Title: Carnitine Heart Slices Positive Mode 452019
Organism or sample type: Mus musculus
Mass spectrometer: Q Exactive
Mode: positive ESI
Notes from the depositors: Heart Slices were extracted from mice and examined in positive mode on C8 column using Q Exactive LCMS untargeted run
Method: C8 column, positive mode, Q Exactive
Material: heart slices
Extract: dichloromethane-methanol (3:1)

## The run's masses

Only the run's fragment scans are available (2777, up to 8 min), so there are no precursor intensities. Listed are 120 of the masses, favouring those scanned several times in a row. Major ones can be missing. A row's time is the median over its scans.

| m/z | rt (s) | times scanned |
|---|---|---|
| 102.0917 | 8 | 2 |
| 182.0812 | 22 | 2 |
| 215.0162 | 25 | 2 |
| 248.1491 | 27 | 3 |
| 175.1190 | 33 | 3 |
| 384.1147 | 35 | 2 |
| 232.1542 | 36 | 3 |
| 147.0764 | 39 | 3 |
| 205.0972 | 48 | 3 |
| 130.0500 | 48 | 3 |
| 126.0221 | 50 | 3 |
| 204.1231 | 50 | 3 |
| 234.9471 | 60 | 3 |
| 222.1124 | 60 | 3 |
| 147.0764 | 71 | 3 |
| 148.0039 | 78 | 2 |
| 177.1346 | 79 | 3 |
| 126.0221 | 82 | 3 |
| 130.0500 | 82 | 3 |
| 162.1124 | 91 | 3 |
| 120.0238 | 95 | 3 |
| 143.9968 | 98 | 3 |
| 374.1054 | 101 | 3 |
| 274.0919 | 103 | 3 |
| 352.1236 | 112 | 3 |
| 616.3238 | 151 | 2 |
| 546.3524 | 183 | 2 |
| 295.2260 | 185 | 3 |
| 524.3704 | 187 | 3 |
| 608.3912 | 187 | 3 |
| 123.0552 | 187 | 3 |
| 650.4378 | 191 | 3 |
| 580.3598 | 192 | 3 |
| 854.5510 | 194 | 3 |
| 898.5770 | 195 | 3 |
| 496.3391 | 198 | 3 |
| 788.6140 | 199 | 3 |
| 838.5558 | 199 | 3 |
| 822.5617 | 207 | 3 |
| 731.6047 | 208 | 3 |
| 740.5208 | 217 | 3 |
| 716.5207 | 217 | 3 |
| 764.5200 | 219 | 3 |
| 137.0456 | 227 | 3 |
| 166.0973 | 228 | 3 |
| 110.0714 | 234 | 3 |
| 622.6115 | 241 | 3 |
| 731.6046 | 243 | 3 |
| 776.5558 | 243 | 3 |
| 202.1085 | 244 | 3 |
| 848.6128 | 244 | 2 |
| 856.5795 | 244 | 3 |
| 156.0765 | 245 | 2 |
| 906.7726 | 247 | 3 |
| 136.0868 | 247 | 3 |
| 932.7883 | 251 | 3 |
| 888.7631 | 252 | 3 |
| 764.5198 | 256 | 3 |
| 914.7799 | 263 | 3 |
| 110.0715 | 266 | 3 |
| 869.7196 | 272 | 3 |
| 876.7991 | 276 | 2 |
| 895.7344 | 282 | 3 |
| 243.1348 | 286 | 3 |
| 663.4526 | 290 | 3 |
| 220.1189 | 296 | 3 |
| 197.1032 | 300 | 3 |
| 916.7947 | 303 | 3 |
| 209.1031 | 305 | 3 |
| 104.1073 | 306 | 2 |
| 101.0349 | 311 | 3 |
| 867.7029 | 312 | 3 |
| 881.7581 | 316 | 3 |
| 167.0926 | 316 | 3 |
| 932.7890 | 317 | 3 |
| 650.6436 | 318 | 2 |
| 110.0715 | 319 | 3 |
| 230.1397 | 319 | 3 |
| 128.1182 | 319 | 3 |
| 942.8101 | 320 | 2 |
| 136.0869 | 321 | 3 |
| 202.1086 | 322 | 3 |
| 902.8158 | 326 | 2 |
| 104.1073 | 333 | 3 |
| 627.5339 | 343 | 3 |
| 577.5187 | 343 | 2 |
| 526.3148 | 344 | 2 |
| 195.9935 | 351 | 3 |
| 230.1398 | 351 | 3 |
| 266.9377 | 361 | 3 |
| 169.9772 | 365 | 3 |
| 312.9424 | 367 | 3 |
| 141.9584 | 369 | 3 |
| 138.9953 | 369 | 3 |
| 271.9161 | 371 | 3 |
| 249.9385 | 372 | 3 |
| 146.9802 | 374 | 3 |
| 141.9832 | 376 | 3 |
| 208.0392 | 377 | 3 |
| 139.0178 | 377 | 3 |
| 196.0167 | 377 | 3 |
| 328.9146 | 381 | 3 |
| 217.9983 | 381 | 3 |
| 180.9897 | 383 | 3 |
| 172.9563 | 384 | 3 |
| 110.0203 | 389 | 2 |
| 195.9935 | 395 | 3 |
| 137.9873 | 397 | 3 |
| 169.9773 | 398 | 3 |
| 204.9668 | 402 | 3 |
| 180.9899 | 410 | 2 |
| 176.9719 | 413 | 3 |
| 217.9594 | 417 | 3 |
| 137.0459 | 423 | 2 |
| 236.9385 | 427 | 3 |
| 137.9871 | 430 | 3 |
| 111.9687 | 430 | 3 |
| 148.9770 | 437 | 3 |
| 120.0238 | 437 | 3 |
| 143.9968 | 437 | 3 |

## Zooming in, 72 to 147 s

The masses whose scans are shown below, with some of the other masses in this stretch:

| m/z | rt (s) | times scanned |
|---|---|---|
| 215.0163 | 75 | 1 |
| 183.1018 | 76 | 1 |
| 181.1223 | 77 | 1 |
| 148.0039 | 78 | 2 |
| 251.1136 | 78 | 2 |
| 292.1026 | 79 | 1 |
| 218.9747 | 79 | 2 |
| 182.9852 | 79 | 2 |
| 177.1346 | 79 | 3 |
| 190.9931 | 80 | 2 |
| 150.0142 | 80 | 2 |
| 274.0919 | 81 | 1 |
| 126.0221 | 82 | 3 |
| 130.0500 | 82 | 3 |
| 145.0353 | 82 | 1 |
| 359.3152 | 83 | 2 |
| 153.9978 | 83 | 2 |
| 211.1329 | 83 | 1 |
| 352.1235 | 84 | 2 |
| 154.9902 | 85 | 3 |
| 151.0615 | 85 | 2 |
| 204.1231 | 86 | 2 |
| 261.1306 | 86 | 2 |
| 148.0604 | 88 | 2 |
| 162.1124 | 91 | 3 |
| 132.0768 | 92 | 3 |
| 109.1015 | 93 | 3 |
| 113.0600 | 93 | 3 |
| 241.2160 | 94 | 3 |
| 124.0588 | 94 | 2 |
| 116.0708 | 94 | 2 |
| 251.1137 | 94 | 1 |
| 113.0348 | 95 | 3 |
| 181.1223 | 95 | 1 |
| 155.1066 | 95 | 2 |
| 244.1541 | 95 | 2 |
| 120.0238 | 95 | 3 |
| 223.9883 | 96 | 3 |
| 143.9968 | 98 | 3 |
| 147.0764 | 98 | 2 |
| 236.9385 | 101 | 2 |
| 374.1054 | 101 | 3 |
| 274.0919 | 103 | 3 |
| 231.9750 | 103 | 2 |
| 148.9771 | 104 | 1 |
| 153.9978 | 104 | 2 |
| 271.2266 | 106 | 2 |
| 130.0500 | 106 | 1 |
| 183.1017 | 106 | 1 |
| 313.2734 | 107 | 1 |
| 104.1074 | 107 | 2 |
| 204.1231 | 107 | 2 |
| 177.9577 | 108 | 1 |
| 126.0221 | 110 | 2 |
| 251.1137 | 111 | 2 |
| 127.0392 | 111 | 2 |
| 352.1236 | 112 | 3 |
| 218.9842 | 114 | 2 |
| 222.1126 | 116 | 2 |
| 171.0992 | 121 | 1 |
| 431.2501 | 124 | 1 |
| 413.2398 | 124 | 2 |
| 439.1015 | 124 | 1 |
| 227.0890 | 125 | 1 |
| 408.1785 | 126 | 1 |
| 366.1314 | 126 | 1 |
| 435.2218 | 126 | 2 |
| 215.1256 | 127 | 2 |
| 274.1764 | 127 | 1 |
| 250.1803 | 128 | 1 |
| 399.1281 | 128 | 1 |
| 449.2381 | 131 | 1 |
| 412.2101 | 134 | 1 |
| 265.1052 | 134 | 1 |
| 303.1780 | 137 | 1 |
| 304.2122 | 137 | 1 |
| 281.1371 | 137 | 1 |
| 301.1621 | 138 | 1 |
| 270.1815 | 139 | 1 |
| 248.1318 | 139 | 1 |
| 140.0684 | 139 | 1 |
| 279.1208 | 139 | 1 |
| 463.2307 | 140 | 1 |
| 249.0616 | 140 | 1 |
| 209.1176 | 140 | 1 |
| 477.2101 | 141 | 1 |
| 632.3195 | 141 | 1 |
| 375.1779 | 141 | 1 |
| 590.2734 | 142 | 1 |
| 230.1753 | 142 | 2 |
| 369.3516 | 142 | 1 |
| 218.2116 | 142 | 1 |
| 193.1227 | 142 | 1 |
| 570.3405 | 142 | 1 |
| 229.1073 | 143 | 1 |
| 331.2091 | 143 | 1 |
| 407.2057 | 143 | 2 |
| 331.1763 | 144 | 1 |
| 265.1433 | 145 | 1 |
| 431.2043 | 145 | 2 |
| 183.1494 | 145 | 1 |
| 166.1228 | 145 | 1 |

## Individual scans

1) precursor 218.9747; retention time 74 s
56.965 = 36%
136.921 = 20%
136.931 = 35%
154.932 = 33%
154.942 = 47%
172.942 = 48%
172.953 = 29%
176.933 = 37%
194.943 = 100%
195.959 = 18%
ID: Reads as inorganic or metal-containing ion. Estimated probability 0.80.

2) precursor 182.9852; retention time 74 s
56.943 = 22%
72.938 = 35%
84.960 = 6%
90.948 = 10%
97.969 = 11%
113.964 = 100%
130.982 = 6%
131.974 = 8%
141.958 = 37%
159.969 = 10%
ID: Reads as inorganic or metal-containing ion. Estimated probability 0.80.

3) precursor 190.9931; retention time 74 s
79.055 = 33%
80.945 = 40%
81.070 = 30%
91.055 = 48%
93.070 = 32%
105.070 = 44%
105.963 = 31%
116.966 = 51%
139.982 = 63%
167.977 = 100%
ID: Reads as inorganic or metal-containing ion. A better scan would help confirm this. Estimated probability 0.78.

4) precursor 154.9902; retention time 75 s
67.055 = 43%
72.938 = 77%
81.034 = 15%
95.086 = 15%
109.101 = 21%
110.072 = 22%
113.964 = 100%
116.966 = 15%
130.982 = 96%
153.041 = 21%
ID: Reads as iron adduct ion (FeC4H7N2O+). A better scan would help confirm this. Estimated probability 0.92.

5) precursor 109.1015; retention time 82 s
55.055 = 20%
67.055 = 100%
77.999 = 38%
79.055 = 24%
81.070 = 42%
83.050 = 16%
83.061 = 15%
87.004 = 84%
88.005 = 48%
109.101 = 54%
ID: Ion formula probably C8H13+. A better scan would help confirm this.

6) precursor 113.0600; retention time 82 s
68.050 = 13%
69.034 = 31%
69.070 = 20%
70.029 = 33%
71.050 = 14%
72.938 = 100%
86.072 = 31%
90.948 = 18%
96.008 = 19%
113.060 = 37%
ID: Ion formula probably C6H9O2+. Possibly formed in the source.

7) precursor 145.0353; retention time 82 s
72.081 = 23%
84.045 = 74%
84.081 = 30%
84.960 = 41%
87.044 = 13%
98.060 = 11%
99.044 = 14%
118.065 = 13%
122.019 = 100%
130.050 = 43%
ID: Low-mass fragments fit 99.044 C5H7O2+. No confident formula. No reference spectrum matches.

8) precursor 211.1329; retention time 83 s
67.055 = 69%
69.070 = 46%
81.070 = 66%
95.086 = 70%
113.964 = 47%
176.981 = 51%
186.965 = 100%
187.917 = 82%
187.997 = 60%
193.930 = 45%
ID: The ion is C12H19O3+. Estimated probability 0.91.
Annotated peaks:
95.086 C7H11+
81.070 C6H9+
69.070 C5H9+
67.055 C5H7+

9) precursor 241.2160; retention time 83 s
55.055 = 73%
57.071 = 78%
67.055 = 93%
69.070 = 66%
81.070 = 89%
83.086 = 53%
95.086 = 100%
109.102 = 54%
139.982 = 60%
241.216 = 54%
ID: Low-mass fragments fit 109.102 C8H13+, 95.086 C7H11+, 83.086 C6H11+, 81.070 C6H9+, 69.070 C5H9+, 67.055 C5H7+, 57.071 C4H9+, 55.055 C4H7+. No confident formula. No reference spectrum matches.

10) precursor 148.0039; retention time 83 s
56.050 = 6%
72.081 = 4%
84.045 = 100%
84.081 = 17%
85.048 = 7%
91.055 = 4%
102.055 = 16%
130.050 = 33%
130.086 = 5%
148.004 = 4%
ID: Ion formula probably C2H7NNaO3S+. The call may need more than this one scan. Much of the strong signal is not assigned to this ion.

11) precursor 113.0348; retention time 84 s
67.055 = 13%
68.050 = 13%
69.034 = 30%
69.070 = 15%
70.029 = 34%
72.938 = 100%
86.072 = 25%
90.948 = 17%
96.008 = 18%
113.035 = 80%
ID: The ion is C4H5N2O2+.

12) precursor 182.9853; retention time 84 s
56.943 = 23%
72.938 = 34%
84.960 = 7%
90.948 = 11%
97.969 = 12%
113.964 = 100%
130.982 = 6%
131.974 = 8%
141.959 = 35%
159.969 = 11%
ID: Reads as inorganic or metal-containing ion. Estimated probability 0.80.

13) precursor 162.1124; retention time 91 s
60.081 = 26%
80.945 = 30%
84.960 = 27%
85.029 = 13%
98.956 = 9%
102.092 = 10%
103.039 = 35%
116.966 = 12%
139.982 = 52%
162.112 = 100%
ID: The ion is C7H16NO3+.

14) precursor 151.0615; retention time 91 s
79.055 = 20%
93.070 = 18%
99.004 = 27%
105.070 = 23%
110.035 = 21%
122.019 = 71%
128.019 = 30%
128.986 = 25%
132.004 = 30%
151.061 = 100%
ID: Ion formula probably C5H12NO2S+. The selected precursor is its M+1 isotope peak.

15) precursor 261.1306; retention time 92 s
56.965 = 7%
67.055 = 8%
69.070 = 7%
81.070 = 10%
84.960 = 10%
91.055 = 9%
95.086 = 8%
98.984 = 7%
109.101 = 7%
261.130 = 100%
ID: Low-mass fragments fit 109.101 C8H13+, 95.086 C7H11+, 91.055 C7H7+, 81.070 C6H9+, 69.070 C5H9+, 67.055 C5H7+. No confident formula. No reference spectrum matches.

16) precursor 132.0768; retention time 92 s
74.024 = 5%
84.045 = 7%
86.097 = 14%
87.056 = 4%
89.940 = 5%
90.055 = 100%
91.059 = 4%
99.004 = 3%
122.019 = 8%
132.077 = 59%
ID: [M+H]+ of C4H9N3O2, probably Creatine, CN(CC(=O)O)C(=N)N. Estimated probability 0.81.
Candidates for C4H9N3O2 [M+H]+, with the chance of each:
Creatine, CN(CC(=O)O)C(=N)N (81%)
something else (19%)
Annotated peaks:
132.077 C4H10N3O2+ precursor
90.055 C3H8NO2+
87.056 C3H7N2O+
74.024 C2H4NO2+

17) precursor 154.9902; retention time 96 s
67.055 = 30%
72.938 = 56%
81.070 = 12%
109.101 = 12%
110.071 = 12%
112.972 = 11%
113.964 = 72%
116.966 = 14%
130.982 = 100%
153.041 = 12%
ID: Reads as iron adduct ion (FeC4H7N2O+). A better scan would help confirm this. Estimated probability 0.92.

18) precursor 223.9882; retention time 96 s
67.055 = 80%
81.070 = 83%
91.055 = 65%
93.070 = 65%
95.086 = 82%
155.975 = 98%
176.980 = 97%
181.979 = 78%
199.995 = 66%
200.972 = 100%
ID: Reads as inorganic or metal-containing ion. A better scan would help confirm this. Estimated probability 0.78.

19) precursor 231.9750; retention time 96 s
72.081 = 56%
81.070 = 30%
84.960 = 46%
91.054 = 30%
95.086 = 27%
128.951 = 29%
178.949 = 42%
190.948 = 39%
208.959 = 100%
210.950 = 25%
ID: Reads as inorganic or metal-containing ion. A better scan would help confirm this. Estimated probability 0.78.

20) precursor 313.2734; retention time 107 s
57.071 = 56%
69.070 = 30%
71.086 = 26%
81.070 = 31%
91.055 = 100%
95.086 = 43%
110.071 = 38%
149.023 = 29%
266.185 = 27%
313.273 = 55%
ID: Low-mass fragments fit 110.071 C5H8N3+, 95.086 C7H11+, 91.055 C7H7+, 81.070 C6H9+, 71.086 C5H11+, 69.070 C5H9+, 57.071 C4H9+. No confident formula. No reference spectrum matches.

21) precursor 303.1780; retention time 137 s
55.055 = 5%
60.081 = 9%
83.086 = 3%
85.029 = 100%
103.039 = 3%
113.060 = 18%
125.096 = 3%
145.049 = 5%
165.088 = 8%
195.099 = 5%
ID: Low-mass fragments fit 85.029 C4H5O2+, 60.081 C3H10N+. No confident formula. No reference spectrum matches.

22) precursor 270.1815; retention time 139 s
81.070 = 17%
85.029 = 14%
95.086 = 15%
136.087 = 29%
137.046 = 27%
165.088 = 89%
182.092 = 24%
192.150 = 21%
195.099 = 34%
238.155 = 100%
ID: Low-mass fragments fit 136.087 C7H10N3+, 95.086 C7H11+, 85.029 C4H5O2+, 81.070 C6H9+. No confident formula. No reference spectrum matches.

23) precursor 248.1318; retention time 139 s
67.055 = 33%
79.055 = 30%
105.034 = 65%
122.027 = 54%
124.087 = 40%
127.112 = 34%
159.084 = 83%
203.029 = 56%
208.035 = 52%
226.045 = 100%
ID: Ion C11H22NO3S+, likely [M+H]+ of C11H21NO3S; structure open. A better scan would help confirm this. Estimated probability 0.74.
Candidates for C11H21NO3S [M+H]+, with the chance of each:
CCCCCC(=O)CCSCC(N)C(=O)O (in silico) (11%)
something else (89%)
Annotated peaks:
159.084 C8H15OS+
127.112 C8H15O+
122.027 C3H8NO2S+
105.034 C7H5O+
79.055 C6H7+
67.055 C5H7+

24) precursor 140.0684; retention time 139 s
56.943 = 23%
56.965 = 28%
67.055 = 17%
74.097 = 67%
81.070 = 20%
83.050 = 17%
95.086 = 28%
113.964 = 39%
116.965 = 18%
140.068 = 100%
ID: Reads as inorganic or metal-containing ion. A better scan would help confirm this. Estimated probability 0.78.

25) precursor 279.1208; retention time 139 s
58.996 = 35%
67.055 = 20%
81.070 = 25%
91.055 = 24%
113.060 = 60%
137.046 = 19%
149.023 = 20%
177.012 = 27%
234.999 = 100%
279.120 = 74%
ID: Ion formula probably C13H20NaO5+. Another ion of the same compound would help confirm this. Estimated probability 0.82.
Annotated peaks:
279.120 C13H20NaO5+ precursor
149.023 C8H5O3+
113.060 C6H9O2+
91.055 C7H7+
81.070 C6H9+
67.055 C5H7+

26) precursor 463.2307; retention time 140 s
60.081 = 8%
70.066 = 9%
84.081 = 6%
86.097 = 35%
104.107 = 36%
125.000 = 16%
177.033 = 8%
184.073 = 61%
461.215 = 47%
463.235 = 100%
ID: Low-mass fragments fit 104.107 C5H14NO+, 86.097 C5H12N+, 84.081 C5H10N+, 70.066 C4H8N+, 60.081 C3H10N+. No confident formula. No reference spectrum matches.

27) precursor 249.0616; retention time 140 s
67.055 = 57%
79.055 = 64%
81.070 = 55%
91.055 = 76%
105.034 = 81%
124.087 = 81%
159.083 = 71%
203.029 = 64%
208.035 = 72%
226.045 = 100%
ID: No confident formula. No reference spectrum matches.

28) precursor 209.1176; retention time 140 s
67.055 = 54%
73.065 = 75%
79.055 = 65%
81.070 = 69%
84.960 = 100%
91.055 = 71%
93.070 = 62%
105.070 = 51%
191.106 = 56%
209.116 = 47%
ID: Ion formula probably C12H17O3+. A better scan would help confirm this. Estimated probability 0.90.
Annotated peaks:
209.116 C12H17O3+ precursor
191.106 C12H15O2+
105.070 C8H9+
93.070 C7H9+
91.055 C7H7+
81.070 C6H9+
79.055 C6H7+
73.065 C4H9O+
67.055 C5H7+

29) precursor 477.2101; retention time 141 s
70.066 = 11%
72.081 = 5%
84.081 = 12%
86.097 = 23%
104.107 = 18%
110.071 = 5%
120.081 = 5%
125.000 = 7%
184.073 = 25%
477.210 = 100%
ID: Low-mass fragments fit 120.081 C8H10N+, 110.071 C5H8N3+, 104.107 C5H14NO+, 86.097 C5H12N+, 84.081 C5H10N+, 72.081 C4H10N+, 70.066 C4H8N+. No confident formula. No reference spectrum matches.

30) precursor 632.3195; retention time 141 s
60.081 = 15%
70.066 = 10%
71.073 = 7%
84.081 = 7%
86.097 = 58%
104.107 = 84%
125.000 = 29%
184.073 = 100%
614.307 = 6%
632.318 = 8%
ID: Low-mass fragments fit 104.107 C5H14NO+, 86.097 C5H12N+, 84.081 C5H10N+, 70.066 C4H8N+, 60.081 C3H10N+. No confident formula. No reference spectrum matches.

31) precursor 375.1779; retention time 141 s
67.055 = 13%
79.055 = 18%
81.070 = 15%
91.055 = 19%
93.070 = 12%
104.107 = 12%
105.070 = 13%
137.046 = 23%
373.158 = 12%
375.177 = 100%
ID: Low-mass fragments fit 105.070 C8H9+, 104.107 C5H14NO+, 93.070 C7H9+, 91.055 C7H7+, 81.070 C6H9+, 79.055 C6H7+, 67.055 C5H7+. No confident formula. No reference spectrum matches.

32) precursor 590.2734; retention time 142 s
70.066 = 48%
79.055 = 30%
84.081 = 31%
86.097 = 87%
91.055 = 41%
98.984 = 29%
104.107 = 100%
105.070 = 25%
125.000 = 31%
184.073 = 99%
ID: Low-mass fragments fit 105.070 C8H9+, 104.107 C5H14NO+, 91.055 C7H7+, 86.097 C5H12N+, 84.081 C5H10N+, 79.055 C6H7+, 70.066 C4H8N+. No confident formula. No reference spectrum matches.

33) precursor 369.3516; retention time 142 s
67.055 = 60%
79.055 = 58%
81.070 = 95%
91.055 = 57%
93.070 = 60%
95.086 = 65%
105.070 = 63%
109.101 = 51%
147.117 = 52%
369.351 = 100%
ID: Low-mass fragments fit 147.117 C11H15+, 109.101 C8H13+, 105.070 C8H9+, 95.086 C7H11+, 93.070 C7H9+, 91.055 C7H7+, 81.070 C6H9+, 79.055 C6H7+, 67.055 C5H7+. No confident formula. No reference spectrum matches.

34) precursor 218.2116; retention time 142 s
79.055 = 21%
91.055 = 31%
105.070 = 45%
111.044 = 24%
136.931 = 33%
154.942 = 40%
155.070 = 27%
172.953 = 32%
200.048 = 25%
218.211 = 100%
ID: Ion formula probably C12H28NO2+.

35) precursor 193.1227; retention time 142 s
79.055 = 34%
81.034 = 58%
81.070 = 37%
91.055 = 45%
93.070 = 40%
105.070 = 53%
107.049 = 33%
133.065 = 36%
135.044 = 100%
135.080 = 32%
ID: Ion formula probably C12H17O2+. A better scan would help confirm this. Estimated probability 0.73.
Annotated peaks:
135.080 C9H11O+
135.044 C8H7O2+
133.065 C9H9O+
107.049 C7H7O+
105.070 C8H9+
93.070 C7H9+
91.055 C7H7+
81.070 C6H9+
81.034 C5H5O+
79.055 C6H7+

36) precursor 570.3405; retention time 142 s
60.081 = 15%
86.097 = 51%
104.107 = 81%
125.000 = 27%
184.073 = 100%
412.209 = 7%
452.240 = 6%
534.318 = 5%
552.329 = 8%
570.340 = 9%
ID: Tentatively the lipid LPC 18:1;O3 (C26H52NO10P, [M+H]+). A better scan would help confirm this. Estimated probability 0.86.
Annotated peaks:
570.340 C26H53NO10P+ precursor
552.329 C26H51NO9P+
534.318 C26H49NO8P+
184.073 C5H15NO4P+
125.000 C2H6O4P+
104.107 C5H14NO+
86.097 C5H12N+
60.081 C3H10N+

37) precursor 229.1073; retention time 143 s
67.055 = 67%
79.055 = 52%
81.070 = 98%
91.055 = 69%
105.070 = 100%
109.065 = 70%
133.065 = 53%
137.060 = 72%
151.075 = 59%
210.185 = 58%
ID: Mass differences fit C6H10O5 to 67.055. Low-mass fragments fit 109.065 C7H9O+, 105.070 C8H9+, 91.055 C7H7+, 81.070 C6H9+, 79.055 C6H7+, 67.055 C5H7+. No confident formula. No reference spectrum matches.

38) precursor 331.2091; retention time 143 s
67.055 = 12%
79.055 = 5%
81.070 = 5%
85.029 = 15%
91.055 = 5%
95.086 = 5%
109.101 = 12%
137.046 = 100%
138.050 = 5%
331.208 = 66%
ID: Tentatively PPG (5), CC(O)COC(C)COC(C)COC(C)COC(C)CO or a related isomer (C15H32O6, [M+Na]+). Another ion of the same compound would help confirm this. Estimated probability 0.54.
Annotated peaks:
331.208 C15H32NaO6+ precursor
137.046 C4H9O5+
109.101 C8H13+
95.086 C7H11+
91.055 C7H7+
85.029 C4H5O2+
81.070 C6H9+
79.055 C6H7+
67.055 C5H7+

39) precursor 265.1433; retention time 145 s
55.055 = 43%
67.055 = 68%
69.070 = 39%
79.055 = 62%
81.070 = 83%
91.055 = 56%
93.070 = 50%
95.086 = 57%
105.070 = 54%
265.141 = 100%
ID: [M+H]+ of C15H20O4. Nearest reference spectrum 3-methylidene-4-[(E)-3-methyl-4-(4-methyl-5-oxooxolan-2-yl)but-2-enyl]oxolan-2-one, C=C1C(=O)OCC1CC=C(C)CC1CC(C)C(=O)O1; the fit is partial, so an isomer is as likely. The spectrum does not separate it from 11a-hydroxy-3,6,10-trimethyl-6,7,8,11-tetrahydro-4H-cyclodeca[b]furan-2,5-dione (CC1=CCCC(C)C(=O)C=C2C(C)C(=O)OC2(O)C1).
Annotated peaks:
105.070 C8H9+
95.086 C7H11+
93.070 C7H9+
91.055 C7H7+
81.070 C6H9+
79.055 C6H7+
69.070 C5H9+
67.055 C5H7+
55.055 C4H7+

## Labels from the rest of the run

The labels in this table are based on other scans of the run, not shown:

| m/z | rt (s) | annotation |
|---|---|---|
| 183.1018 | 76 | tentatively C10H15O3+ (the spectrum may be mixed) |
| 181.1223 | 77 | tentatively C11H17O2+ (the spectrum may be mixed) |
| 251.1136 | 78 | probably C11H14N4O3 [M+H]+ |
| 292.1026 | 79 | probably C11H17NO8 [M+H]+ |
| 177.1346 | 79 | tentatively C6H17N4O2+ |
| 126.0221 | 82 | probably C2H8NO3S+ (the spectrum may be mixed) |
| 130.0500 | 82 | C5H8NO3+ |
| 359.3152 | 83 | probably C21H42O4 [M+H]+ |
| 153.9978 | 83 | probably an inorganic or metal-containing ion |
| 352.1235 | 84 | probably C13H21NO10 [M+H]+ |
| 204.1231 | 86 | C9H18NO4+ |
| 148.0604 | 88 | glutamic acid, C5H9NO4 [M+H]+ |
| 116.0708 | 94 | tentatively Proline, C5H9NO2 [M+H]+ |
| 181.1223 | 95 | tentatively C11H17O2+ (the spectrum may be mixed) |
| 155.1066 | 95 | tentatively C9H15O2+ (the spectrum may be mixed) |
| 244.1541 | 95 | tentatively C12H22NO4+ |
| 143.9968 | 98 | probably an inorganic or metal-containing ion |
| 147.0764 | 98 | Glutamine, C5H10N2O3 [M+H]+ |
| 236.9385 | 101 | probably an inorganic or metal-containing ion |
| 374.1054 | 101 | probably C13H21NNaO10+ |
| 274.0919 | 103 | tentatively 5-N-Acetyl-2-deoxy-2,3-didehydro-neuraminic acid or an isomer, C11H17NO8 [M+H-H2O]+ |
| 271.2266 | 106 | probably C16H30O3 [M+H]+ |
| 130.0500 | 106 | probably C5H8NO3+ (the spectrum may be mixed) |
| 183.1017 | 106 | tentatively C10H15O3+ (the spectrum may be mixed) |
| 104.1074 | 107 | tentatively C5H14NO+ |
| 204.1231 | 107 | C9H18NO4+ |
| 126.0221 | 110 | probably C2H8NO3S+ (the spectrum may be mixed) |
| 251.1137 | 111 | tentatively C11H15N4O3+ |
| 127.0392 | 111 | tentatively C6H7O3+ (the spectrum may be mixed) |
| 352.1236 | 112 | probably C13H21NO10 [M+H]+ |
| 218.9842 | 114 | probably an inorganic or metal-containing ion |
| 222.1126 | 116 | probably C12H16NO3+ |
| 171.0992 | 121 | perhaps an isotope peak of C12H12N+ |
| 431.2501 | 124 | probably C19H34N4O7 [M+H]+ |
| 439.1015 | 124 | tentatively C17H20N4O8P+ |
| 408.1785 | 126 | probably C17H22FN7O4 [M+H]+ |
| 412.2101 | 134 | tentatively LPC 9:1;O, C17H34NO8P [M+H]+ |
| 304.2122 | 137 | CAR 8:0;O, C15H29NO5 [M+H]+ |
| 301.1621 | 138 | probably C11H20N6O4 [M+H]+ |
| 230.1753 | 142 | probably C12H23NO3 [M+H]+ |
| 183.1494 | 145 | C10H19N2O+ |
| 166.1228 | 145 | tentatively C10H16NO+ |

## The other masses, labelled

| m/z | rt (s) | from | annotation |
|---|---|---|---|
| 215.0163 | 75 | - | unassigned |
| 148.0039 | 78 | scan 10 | tentatively C2H7NNaO3S+ (the spectrum may be mixed) |
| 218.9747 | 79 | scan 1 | probably an inorganic or metal-containing ion |
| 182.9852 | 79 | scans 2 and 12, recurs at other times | probably an inorganic or metal-containing ion (perhaps background, or a peak's tail) |
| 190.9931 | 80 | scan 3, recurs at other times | probably an inorganic or metal-containing ion (perhaps background, or a peak's tail) |
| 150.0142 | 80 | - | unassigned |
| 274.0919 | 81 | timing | probably [M+H-H2O]+ of the molecule that gives 292.1026 (C11H17NO8) |
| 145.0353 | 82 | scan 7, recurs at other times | unassigned (perhaps background, or a peak's tail) |
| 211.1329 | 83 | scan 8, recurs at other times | C12H19O3+ (perhaps background, or a peak's tail) |
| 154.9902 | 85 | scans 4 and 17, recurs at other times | probably an iron adduct ion (perhaps background, or a peak's tail) |
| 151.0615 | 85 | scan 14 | perhaps an isotope peak of C5H12NO2S+ |
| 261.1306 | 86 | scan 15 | unassigned |
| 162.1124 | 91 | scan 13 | probably C7H16NO3+ |
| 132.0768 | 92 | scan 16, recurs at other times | likely Creatine, C4H9N3O2 [M+H]+ (perhaps background, or a peak's tail) |
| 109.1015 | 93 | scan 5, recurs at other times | tentatively C8H13+ (perhaps background, or a peak's tail) |
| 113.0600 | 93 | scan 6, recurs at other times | tentatively C6H9O2+ (perhaps background, or a peak's tail) |
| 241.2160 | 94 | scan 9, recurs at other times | unassigned (perhaps background, or a peak's tail) |
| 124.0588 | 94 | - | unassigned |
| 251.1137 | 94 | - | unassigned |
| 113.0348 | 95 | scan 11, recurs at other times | probably C4H5N2O2+ (perhaps background, or a peak's tail) |
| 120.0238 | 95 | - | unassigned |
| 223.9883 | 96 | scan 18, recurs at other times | probably an inorganic or metal-containing ion (perhaps background, or a peak's tail) |
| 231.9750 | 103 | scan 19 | probably an inorganic or metal-containing ion |
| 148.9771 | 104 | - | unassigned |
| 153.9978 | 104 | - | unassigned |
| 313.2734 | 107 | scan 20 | unassigned |
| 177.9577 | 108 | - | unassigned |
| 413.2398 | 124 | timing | probably [M+H-H2O]+ of the molecule that gives 431.2501 (C19H34N4O7) |
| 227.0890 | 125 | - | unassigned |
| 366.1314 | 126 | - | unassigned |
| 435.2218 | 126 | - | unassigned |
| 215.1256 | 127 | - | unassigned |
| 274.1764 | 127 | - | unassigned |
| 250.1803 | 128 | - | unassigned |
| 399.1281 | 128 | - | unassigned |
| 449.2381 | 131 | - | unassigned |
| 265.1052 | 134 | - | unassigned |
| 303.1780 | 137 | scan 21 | unassigned |
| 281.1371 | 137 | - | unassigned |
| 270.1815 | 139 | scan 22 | unassigned |
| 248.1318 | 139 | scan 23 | probably C11H21NO3S [M+H]+ |
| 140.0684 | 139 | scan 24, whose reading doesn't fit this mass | unassigned |
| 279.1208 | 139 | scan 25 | tentatively C13H20NaO5+ |
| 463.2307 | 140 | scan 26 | unassigned |
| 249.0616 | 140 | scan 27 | unassigned |
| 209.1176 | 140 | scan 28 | tentatively C12H17O3+ |
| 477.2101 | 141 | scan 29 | unassigned |
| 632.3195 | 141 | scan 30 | unassigned |
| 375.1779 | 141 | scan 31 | unassigned |
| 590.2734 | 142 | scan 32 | unassigned |
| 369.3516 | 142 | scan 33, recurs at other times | unassigned (perhaps background, or a peak's tail) |
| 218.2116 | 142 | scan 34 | tentatively C12H28NO2+ |
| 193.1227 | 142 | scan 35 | tentatively C12H17O2+ |
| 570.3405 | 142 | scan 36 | tentatively LPC 18:1;O3, C26H52NO10P [M+H]+ |
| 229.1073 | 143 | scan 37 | unassigned |
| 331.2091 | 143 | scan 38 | tentatively PPG (5) or an isomer, C15H32O6 [M+Na]+, usually a lab contaminant |
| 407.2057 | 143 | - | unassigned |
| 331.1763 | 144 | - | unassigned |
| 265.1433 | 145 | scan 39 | tentatively 3-methylidene-4-[(E)-3-methyl-4-(4-methyl-5-oxooxolan-2-yl)but-2-enyl]oxolan-2-one or an isomer, C15H20O4 [M+H]+ |
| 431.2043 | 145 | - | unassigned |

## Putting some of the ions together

- At 79 s, 2 masses probably come from one molecule, C11H17NO8: 292.1026 [M+H]+ and 274.0919 [M+H-H2O]+.
- At 124 s, 2 masses probably come from one molecule, C19H34N4O7: 431.2501 [M+H]+ and 413.2398 [M+H-H2O]+.